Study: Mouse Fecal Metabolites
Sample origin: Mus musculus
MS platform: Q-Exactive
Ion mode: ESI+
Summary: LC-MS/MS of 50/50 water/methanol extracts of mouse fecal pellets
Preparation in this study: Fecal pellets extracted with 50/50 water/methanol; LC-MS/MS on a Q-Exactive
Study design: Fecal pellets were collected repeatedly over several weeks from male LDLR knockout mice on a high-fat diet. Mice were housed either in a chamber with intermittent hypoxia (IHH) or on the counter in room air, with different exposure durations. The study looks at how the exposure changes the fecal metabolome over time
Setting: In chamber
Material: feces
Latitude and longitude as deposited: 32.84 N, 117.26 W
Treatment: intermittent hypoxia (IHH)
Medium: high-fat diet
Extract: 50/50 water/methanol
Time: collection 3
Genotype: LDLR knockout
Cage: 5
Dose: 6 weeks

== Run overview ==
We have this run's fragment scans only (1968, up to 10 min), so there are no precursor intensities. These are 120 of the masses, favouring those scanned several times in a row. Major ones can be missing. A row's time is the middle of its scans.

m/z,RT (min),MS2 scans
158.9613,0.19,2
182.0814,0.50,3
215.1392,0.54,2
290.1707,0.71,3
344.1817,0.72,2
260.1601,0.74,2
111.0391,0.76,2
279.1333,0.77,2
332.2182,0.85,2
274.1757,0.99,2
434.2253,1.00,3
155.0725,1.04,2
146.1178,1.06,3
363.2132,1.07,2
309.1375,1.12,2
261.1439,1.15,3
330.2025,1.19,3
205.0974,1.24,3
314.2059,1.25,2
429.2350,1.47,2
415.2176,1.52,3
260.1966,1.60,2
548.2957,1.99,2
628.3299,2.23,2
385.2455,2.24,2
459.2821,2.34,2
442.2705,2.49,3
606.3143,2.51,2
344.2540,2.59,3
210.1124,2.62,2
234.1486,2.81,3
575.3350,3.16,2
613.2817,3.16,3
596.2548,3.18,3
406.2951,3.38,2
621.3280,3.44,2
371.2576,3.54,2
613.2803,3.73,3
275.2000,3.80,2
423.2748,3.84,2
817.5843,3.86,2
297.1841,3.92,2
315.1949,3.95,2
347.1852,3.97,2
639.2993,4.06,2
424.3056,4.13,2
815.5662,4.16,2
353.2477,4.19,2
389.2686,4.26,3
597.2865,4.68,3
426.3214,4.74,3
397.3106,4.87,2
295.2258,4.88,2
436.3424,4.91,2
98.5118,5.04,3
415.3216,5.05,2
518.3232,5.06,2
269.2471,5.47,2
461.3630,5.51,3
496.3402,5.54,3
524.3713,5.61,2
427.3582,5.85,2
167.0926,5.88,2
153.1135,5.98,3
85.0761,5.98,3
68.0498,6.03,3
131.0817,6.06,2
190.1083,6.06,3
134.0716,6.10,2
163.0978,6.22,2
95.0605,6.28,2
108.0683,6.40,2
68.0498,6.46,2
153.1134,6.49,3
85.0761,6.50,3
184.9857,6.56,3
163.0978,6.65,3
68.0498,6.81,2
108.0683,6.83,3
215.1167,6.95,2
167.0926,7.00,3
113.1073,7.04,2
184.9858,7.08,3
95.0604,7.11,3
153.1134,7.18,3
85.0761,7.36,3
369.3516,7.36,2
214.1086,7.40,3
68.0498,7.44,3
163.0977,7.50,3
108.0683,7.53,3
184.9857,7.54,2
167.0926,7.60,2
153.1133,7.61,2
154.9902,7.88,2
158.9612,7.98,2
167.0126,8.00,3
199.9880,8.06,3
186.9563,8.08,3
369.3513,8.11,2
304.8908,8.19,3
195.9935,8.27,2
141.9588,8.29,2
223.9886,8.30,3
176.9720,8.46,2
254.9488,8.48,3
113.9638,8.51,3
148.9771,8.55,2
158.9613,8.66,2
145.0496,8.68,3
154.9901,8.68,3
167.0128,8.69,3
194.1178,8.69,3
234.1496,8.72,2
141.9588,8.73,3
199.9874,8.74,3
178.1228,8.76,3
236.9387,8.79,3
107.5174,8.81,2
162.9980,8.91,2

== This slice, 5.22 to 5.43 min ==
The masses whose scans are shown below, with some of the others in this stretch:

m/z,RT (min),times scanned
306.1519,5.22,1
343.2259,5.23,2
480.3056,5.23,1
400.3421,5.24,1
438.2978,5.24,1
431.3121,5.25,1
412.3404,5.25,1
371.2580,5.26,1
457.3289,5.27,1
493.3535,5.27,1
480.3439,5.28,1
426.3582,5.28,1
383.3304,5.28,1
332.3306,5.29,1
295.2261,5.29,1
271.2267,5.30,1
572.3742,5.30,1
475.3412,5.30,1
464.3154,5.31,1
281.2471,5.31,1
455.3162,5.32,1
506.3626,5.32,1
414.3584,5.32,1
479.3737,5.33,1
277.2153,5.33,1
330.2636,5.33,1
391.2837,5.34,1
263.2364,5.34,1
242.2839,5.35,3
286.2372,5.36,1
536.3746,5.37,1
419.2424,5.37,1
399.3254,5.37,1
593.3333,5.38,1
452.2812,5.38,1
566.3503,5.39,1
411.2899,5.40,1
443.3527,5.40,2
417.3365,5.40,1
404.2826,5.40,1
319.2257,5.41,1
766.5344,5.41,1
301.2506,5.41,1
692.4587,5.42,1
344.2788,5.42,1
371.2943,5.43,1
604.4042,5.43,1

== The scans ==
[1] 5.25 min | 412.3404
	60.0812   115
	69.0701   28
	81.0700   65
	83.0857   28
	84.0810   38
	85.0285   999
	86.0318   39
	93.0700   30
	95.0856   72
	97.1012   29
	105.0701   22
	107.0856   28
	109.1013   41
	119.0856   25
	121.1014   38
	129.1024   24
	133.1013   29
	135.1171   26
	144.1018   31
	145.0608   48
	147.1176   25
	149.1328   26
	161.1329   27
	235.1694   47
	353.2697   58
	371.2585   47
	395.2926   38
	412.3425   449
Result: CAR 17:1, C24H45NO4, [M+H]+; acylcarnitine by its class-specific fragments.
Fragment ions:
60.0812 = C3H10N+
81.0700 = C6H9+
85.0285 = C4H5O2+
95.0856 = C7H11+
109.1013 = C8H13+
353.2697 = C21H37O4+
412.3425 = precursor

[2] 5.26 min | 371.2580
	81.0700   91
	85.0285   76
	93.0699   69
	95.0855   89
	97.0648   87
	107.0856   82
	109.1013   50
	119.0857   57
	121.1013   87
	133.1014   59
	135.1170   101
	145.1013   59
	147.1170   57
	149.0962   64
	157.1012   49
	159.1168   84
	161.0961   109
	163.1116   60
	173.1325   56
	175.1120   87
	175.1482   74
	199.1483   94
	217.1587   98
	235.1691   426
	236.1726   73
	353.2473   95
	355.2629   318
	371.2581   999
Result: C24H34O3, [M+H]+: CC(CCC(=O)O)C1CCC2C3=CC=C4CC(=O)CCC4(C)C3CCC21C or an isomer (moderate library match).
Fragment ions:
95.0855 = C7H11+
97.0648 = C6H9O+
107.0856 = C8H11+
119.0857 = C9H11+
121.1013 = C9H13+
133.1014 = C10H13+
135.1170 = C10H15+
145.1013 = C11H13+
147.1170 = C11H15+
149.0962 = C10H13O+
157.1012 = C12H13+
159.1168 = C12H15+
161.0961 = C11H13O+
163.1116 = C11H15O+
173.1325 = C13H17+
175.1120 = C12H15O+
175.1482 = C13H19+
199.1483 = C15H19+
217.1587 = C15H21O+
235.1691 = C15H23O2+
353.2473 = C24H33O2+
371.2581 = precursor

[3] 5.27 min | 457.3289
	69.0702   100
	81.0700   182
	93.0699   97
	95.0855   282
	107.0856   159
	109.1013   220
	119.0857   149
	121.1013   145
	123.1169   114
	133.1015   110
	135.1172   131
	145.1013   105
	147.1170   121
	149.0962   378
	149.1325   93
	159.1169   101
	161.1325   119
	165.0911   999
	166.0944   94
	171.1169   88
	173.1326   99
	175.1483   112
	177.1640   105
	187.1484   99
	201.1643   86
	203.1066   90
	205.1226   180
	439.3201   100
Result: Likely formula C29H44O4 ([M+H]+, ion C29H45O4+). Estimated probability 0.75. Class: Prenol lipids.
Structure candidates for C29H44O4 [M+H]+, most likely first:
CC(=CCCC(C)=CCCC1(C)CCc2c(C)c(O)c(C)c(C)c2O1)CCC=C(CO)CO (0.15)
CC(=CCCC1(C)CCc2c(C)c(O)c(C)c(C)c2O1)CCC=C(C)CCCC(C)C(=O)O (in silico) (0.05)
none of these (0.80)
Fragment ions:
69.0702 = C5H9+
81.0700 = C6H9+
93.0699 = C7H9+
95.0855 = C7H11+
107.0856 = C8H11+
109.1013 = C8H13+
119.0857 = C9H11+
121.1013 = C9H13+
123.1169 = C9H15+
133.1015 = C10H13+
135.1172 = C10H15+
145.1013 = C11H13+
147.1170 = C11H15+
149.0962 = C10H13O+
149.1325 = C11H17+
159.1169 = C12H15+
161.1325 = C12H17+
165.0911 = C10H13O2+
171.1169 = C13H15+
173.1326 = C13H17+
175.1483 = C13H19+
177.1640 = C13H21+
187.1484 = C14H19+
201.1643 = C15H21+
203.1066 = C13H15O2+
205.1226 = C13H17O2+
439.3201 = C29H43O3+

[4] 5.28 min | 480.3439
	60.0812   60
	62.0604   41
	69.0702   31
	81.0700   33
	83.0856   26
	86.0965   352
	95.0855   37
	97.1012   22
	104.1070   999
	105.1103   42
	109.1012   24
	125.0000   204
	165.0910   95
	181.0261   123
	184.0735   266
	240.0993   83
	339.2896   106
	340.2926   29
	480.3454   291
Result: Ion formula C24H51NO6P+; adduct and structure open. Estimated probability 1.00. Class: Glycerophospholipids.
Fragment ions:
60.0812 = C3H10N+
62.0604 = C2H8NO+
86.0965 = C5H12N+
104.1070 = C5H14NO+
125.0000 = C2H6O4P+
165.0910 = C10H13O2+
181.0261 = C5H10O5P+
184.0735 = C5H15NO4P+
240.0993 = C8H19NO5P+
339.2896 = C21H39O3+
480.3454 = precursor

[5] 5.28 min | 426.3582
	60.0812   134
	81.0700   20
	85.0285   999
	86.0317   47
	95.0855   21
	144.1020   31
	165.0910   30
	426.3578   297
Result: Ion formula C25H48NO4+; adduct and structure open. Estimated probability 1.00. Class: Fatty Acyls.
Fragment ions:
60.0812 = C3H10N+
85.0285 = C4H5O2+
426.3578 = precursor

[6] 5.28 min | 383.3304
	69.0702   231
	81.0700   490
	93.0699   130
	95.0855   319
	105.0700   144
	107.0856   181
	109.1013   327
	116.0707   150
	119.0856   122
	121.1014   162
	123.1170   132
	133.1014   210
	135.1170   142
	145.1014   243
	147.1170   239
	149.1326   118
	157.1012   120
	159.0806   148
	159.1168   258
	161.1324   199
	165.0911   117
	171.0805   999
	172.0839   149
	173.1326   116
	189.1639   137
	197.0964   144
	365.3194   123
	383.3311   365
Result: Ion formula C27H43O+; adduct and structure open. Estimated probability 1.00. Class: Steroids and steroid derivatives.
Fragment ions:
69.0702 = C5H9+
81.0700 = C6H9+
93.0699 = C7H9+
95.0855 = C7H11+
105.0700 = C8H9+
107.0856 = C8H11+
109.1013 = C8H13+
119.0856 = C9H11+
121.1014 = C9H13+
123.1170 = C9H15+
133.1014 = C10H13+
135.1170 = C10H15+
145.1014 = C11H13+
147.1170 = C11H15+
149.1326 = C11H17+
157.1012 = C12H13+
159.0806 = C11H11O+
159.1168 = C12H15+
161.1324 = C12H17+
171.0805 = C12H11O+
173.1326 = C13H17+
189.1639 = C14H21+
365.3194 = C27H41+
383.3311 = precursor

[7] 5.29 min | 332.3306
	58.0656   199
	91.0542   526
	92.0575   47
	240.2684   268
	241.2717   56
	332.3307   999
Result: Benzyl-dimethyl-tetradecylammonium, CCCCCCCCCCCCCC[N+](C)(C)Cc1ccccc1 or a close isomer (C23H42N, [M]+). Estimated probability 0.97. Class: Benzene and substituted derivatives.
Fragment ions:
58.0656 = C3H8N+
91.0542 = C7H7+
240.2684 = C16H34N+
332.3307 = precursor

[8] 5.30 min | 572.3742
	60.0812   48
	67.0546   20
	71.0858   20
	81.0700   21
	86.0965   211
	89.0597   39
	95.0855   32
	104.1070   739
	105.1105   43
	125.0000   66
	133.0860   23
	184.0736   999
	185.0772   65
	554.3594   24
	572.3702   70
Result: Small ions: 104.1070 C5H14NO+, 86.0965 C5H12N+. Possible markers: 104.1070 (choline). Ranked ion formulas (unconfirmed): C30H55NO7P+, score 0.09. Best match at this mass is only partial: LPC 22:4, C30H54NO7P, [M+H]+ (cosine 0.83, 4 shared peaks).

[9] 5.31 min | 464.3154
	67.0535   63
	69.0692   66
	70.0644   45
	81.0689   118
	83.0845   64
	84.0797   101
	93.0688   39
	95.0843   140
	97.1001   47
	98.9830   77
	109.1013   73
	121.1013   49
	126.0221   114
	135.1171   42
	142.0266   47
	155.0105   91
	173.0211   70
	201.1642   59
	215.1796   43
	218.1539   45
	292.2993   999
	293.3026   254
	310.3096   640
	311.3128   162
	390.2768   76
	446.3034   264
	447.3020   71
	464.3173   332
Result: Likely formula C23H46NO6P ([M+H]+, ion C23H47NO6P+). Estimated probability 0.96. Class: Glycerophospholipids.
Structure candidates for C23H46NO6P [M+H]+, most likely first:
CCCCCC=CCC=CCCCCCCCCNCCOP(=O)(O)OCC(O)CO (in silico) (0.13)
none of these (0.87)
Fragment ions:
67.0535 = C5H7+
69.0692 = C5H9+
70.0644 = C4H8N+
81.0689 = C6H9+
83.0845 = C6H11+
84.0797 = C5H10N+
109.1013 = C8H13+
121.1013 = C9H13+
135.1171 = C10H15+
142.0266 = C2H9NO4P+
155.0105 = C3H8O5P+
173.0211 = C3H10O6P+
201.1642 = C15H21+
215.1796 = C16H23+
218.1539 = C14H20NO+
292.2993 = C20H38N+
310.3096 = C20H40NO+
390.2768 = C20H41NO4P+
446.3034 = C23H45NO5P+
464.3173 = precursor

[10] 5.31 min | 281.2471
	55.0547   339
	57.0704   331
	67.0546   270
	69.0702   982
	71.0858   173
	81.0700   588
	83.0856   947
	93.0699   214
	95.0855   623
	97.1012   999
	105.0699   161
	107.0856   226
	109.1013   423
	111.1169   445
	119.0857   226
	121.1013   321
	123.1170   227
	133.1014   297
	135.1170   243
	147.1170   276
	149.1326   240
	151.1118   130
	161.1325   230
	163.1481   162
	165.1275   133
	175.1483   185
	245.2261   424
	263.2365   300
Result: Ion formula C18H33O2+; adduct and structure open. Estimated probability 1.00. Class: Fatty Acyls.
Fragment ions:
55.0547 = C4H7+
57.0704 = C4H9+
67.0546 = C5H7+
69.0702 = C5H9+
71.0858 = C5H11+
81.0700 = C6H9+
83.0856 = C6H11+
93.0699 = C7H9+
95.0855 = C7H11+
97.1012 = C7H13+
105.0699 = C8H9+
107.0856 = C8H11+
109.1013 = C8H13+
111.1169 = C8H15+
119.0857 = C9H11+
121.1013 = C9H13+
123.1170 = C9H15+
133.1014 = C10H13+
135.1170 = C10H15+
147.1170 = C11H15+
149.1326 = C11H17+
151.1118 = C10H15O+
163.1481 = C12H19+
165.1275 = C11H17O+
245.2261 = C18H29+
263.2365 = C18H31O+

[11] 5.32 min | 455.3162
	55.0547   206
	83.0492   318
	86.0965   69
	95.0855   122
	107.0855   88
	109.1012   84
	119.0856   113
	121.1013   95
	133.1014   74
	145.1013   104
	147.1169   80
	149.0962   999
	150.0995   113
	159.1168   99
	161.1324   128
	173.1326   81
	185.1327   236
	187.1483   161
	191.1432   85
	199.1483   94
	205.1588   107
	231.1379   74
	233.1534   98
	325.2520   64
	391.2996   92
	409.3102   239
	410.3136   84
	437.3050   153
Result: Ion formula C29H43O4+; adduct and structure open. Estimated probability 0.97.
Fragment ions:
55.0547 = C4H7+
83.0492 = C5H7O+
95.0855 = C7H11+
107.0855 = C8H11+
109.1012 = C8H13+
119.0856 = C9H11+
121.1013 = C9H13+
133.1014 = C10H13+
145.1013 = C11H13+
147.1169 = C11H15+
149.0962 = C10H13O+
159.1168 = C12H15+
161.1324 = C12H17+
173.1326 = C13H17+
185.1327 = C14H17+
187.1483 = C14H19+
191.1432 = C13H19O+
199.1483 = C15H19+
205.1588 = C14H21O+
231.1379 = C15H19O2+
233.1534 = C15H21O2+
325.2520 = C23H33O+
391.2996 = C28H39O+
409.3102 = C28H41O2+
437.3050 = C29H41O3+

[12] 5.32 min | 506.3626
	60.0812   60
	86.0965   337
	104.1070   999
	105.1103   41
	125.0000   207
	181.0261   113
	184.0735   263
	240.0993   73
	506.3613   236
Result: Lipid LPC O-18:2 (C26H52NO6P, [M+H]+); chains and positions are not fixed. Estimated probability 0.93.
Fragment ions:
60.0812 = C3H10N+
86.0965 = C5H12N+
104.1070 = C5H14NO+
125.0000 = C2H6O4P+
181.0261 = C5H10O5P+
184.0735 = C5H15NO4P+
240.0993 = C8H19NO5P+
506.3613 = precursor

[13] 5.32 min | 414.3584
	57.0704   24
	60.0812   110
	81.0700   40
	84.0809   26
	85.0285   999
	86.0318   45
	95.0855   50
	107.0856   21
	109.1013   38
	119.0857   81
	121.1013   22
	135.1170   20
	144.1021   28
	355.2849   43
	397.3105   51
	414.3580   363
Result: [M+H]+ of CAR 17:0, C24H47NO4 (rule-based lipid annotation).
Fragment ions:
60.0812 = C3H10N+
81.0700 = C6H9+
85.0285 = C4H5O2+
95.0855 = C7H11+
119.0857 = C9H11+
355.2849 = C21H39O4+
414.3580 = precursor

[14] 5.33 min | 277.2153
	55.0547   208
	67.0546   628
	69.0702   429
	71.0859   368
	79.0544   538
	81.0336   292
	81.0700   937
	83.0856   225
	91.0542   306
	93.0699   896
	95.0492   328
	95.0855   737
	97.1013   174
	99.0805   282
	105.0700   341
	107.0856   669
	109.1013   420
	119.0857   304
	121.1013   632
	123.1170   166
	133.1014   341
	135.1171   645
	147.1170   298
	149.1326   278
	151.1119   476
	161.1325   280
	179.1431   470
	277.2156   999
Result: Ion formula C18H29O2+; adduct and structure open. Estimated probability 1.00.
Fragment ions:
55.0547 = C4H7+
67.0546 = C5H7+
69.0702 = C5H9+
71.0859 = C5H11+
79.0544 = C6H7+
81.0336 = C5H5O+
81.0700 = C6H9+
83.0856 = C6H11+
91.0542 = C7H7+
93.0699 = C7H9+
95.0492 = C6H7O+
95.0855 = C7H11+
97.1013 = C7H13+
99.0805 = C6H11O+
105.0700 = C8H9+
107.0856 = C8H11+
109.1013 = C8H13+
119.0857 = C9H11+
121.1013 = C9H13+
123.1170 = C9H15+
133.1014 = C10H13+
135.1171 = C10H15+
147.1170 = C11H15+
149.1326 = C11H17+
151.1119 = C10H15O+
161.1325 = C12H17+
179.1431 = C12H19O+
277.2156 = precursor

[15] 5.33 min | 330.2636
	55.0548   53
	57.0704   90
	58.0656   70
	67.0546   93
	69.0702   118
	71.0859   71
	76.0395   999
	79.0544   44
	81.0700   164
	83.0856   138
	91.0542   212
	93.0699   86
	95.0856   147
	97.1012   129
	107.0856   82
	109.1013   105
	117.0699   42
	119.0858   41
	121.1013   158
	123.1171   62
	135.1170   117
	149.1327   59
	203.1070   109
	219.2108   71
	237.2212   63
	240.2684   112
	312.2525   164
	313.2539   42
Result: Neutral formula C18H35NO4 ([M+H]+); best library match 3-hydroxyhexadecanoyl glycine, SMILES CCCCCCCCCCCCCC(O)CC(=O)NCC(=O)O. The spectrum does not place double bonds or branches. Class: Organic acids and derivatives / Carboxylic acids and derivatives.
Fragment ions:
55.0548 = C4H7+
57.0704 = C4H9+
67.0546 = C5H7+
69.0702 = C5H9+
71.0859 = C5H11+
76.0395 = C2H6NO2+
79.0544 = C6H7+
81.0700 = C6H9+
83.0856 = C6H11+
93.0699 = C7H9+
95.0856 = C7H11+
97.1012 = C7H13+
107.0856 = C8H11+
109.1013 = C8H13+
121.1013 = C9H13+
123.1171 = C9H15+
135.1170 = C10H15+
149.1327 = C11H17+
219.2108 = C16H27+
237.2212 = C16H29O+
312.2525 = C18H34NO3+

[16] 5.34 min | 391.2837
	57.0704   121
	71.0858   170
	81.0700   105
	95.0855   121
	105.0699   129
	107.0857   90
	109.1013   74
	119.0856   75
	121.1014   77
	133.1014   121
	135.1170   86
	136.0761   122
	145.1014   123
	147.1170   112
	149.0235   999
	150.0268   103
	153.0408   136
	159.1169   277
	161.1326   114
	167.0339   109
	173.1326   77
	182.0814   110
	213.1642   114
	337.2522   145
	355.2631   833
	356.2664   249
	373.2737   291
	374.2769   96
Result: Ion formula C24H39O4+; adduct and structure open. Estimated probability 1.00. Class: Steroids and steroid derivatives.
Fragment ions:
57.0704 = C4H9+
71.0858 = C5H11+
81.0700 = C6H9+
95.0855 = C7H11+
105.0699 = C8H9+
107.0857 = C8H11+
109.1013 = C8H13+
119.0856 = C9H11+
121.1014 = C9H13+
133.1014 = C10H13+
135.1170 = C10H15+
145.1014 = C11H13+
147.1170 = C11H15+
149.0235 = C8H5O3+
159.1169 = C12H15+
161.1326 = C12H17+
167.0339 = C8H7O4+
173.1326 = C13H17+
213.1642 = C16H21+
337.2522 = C24H33O+
355.2631 = C24H35O2+
373.2737 = C24H37O3+

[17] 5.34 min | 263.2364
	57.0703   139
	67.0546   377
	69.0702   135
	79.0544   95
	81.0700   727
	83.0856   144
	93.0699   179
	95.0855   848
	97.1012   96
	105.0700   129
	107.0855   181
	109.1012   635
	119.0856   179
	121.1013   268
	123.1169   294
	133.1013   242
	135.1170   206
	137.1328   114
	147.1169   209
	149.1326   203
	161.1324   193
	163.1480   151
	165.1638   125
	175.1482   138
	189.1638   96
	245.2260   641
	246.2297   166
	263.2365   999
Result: Ion formula C18H31O+; adduct and structure open. Estimated probability 1.00. Class: Fatty Acyls.
Fragment ions:
57.0703 = C4H9+
67.0546 = C5H7+
69.0702 = C5H9+
79.0544 = C6H7+
81.0700 = C6H9+
83.0856 = C6H11+
93.0699 = C7H9+
95.0855 = C7H11+
97.1012 = C7H13+
105.0700 = C8H9+
107.0855 = C8H11+
109.1012 = C8H13+
119.0856 = C9H11+
121.1013 = C9H13+
123.1169 = C9H15+
133.1013 = C10H13+
135.1170 = C10H15+
137.1328 = C10H17+
147.1169 = C11H15+
149.1326 = C11H17+
161.1324 = C12H17+
163.1480 = C12H19+
165.1638 = C12H21+
175.1482 = C13H19+
189.1638 = C14H21+
245.2260 = C18H29+
263.2365 = precursor

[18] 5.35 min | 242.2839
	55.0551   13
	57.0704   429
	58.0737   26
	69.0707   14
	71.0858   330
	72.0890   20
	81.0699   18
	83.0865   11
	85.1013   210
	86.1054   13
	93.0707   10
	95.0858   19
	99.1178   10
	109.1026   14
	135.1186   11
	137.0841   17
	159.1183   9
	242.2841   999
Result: Ion formula C16H36N+; adduct and structure open. Estimated probability 1.00. Class: Organonitrogen compounds.
Fragment ions:
57.0704 = C4H9+
71.0858 = C5H11+
85.1013 = C6H13+
242.2841 = precursor

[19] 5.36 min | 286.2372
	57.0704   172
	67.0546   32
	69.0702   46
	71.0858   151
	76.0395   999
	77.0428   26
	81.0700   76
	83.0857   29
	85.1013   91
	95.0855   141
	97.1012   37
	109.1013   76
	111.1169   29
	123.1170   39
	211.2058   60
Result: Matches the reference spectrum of Gly-C14:0. Formula C16H31NO3, ion [M+H]+, structure CCCCCCCCCCCCCC(=O)NCC(=O)O. Chain, branch and double-bond positions are not determined. Compound class: Organic acids and derivatives / Carboxylic acids and derivatives.
Fragment ions:
57.0704 = C4H9+
67.0546 = C5H7+
69.0702 = C5H9+
71.0858 = C5H11+
76.0395 = C2H6NO2+
81.0700 = C6H9+
83.0857 = C6H11+
85.1013 = C6H13+
95.0855 = C7H11+
97.1012 = C7H13+
109.1013 = C8H13+
111.1169 = C8H15+
123.1170 = C9H15+

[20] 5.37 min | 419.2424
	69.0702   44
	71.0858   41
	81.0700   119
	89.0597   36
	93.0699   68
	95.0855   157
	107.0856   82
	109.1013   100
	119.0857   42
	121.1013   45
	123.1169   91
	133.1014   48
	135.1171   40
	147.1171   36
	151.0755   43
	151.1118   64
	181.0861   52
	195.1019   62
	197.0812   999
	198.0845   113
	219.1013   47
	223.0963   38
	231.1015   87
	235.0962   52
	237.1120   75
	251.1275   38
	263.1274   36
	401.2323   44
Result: Ion formula C24H35O6+; adduct and structure open. Estimated probability 1.00. Class: Prenol lipids.
Fragment ions:
69.0702 = C5H9+
71.0858 = C5H11+
81.0700 = C6H9+
93.0699 = C7H9+
95.0855 = C7H11+
107.0856 = C8H11+
109.1013 = C8H13+
119.0857 = C9H11+
121.1013 = C9H13+
123.1169 = C9H15+
133.1014 = C10H13+
151.0755 = C9H11O2+
151.1118 = C10H15O+
181.0861 = C10H13O3+
195.1019 = C11H15O3+
197.0812 = C10H13O4+
219.1013 = C13H15O3+
231.1015 = C14H15O3+
235.0962 = C13H15O4+
237.1120 = C13H17O4+
401.2323 = C24H33O5+

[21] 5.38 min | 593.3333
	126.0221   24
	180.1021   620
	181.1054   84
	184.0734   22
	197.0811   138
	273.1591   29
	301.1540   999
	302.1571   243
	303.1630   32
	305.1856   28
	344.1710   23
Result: Ion formula C33H45N4O6+; adduct and structure open. Estimated probability 1.00. Class: Tetrapyrroles and derivatives.
Fragment ions:
180.1021 = C10H14NO2+
301.1540 = C17H21N2O3+

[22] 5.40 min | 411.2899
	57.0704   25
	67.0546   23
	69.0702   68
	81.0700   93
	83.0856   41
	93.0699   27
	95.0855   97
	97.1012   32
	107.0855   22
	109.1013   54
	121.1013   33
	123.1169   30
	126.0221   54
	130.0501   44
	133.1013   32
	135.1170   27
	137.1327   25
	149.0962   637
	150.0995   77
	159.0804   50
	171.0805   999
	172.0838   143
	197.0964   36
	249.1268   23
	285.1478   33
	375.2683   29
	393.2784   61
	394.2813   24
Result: Ion formula C27H39O3+; adduct and structure open. Estimated probability 0.91.
Fragment ions:
69.0702 = C5H9+
81.0700 = C6H9+
83.0856 = C6H11+
95.0855 = C7H11+
109.1013 = C8H13+
149.0962 = C10H13O+
159.0804 = C11H11O+
171.0805 = C12H11O+
393.2784 = C27H37O2+

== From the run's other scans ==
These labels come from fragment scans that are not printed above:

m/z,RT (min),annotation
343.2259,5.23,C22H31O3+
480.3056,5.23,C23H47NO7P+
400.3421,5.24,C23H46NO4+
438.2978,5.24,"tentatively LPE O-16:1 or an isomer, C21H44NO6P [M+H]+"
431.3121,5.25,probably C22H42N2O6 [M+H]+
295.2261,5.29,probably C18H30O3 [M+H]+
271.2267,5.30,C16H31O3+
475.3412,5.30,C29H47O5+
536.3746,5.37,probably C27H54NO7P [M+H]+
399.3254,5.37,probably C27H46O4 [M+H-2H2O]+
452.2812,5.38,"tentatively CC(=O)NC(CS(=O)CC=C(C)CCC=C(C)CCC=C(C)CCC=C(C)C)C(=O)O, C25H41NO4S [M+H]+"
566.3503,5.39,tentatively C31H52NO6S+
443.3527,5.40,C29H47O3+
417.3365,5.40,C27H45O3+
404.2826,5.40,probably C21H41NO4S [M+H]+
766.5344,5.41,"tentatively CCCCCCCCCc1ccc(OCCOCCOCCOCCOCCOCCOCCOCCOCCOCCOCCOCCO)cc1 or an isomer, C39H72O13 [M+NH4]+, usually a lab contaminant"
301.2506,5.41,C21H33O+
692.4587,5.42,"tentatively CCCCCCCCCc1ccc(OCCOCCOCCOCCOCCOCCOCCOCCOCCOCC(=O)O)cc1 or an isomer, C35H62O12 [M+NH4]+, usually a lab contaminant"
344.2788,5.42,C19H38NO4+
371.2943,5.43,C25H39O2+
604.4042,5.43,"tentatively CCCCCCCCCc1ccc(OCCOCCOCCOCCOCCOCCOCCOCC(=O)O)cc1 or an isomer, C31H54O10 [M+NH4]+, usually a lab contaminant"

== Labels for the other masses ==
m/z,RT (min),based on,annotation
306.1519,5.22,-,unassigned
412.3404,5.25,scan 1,"CAR 17:1, C24H45NO4 [M+H]+"
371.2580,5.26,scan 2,"tentatively CC(CCC(=O)O)C1CCC2C3=CC=C4CC(=O)CCC4(C)C3CCC21C or an isomer, C24H34O3 [M+H]+"
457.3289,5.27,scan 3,probably C29H44O4 [M+H]+
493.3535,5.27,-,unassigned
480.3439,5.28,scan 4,C24H51NO6P+
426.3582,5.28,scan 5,C25H48NO4+
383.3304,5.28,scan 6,C27H43O+
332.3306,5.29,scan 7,"Benzyl-dimethyl-tetradecylammonium or an isomer, C23H42N [M]+, usually a lab contaminant"
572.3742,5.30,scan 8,unassigned
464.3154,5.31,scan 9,probably C23H46NO6P [M+H]+
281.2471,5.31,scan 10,C18H33O2+
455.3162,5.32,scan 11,C29H43O4+
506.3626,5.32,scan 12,"LPC O-18:2, C26H52NO6P [M+H]+"
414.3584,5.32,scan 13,"CAR 17:0, C24H47NO4 [M+H]+"
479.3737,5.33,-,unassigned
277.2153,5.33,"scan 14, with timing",probably [M+H-H2O]+ of the molecule that gives 295.2261 (C18H30O3)
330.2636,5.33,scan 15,"putatively 3-hydroxyhexadecanoyl glycine or an isomer, C18H35NO4 [M+H]+"
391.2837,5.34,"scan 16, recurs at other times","C24H39O4+ (perhaps background, or a peak's tail)"
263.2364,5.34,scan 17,C18H31O+
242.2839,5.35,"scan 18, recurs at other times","C16H36N+ (perhaps background, or a peak's tail)"
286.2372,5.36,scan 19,"putatively Gly-C14:0 or an isomer, C16H31NO3 [M+H]+"
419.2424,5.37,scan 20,C24H35O6+
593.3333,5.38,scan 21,C33H45N4O6+
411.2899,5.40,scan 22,C27H39O3+
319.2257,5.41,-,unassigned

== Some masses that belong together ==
- At 5.29 min, 2 masses probably come from one molecule, C18H30O3: 295.2261 [M+H]+ and 277.2153 [M+H-H2O]+.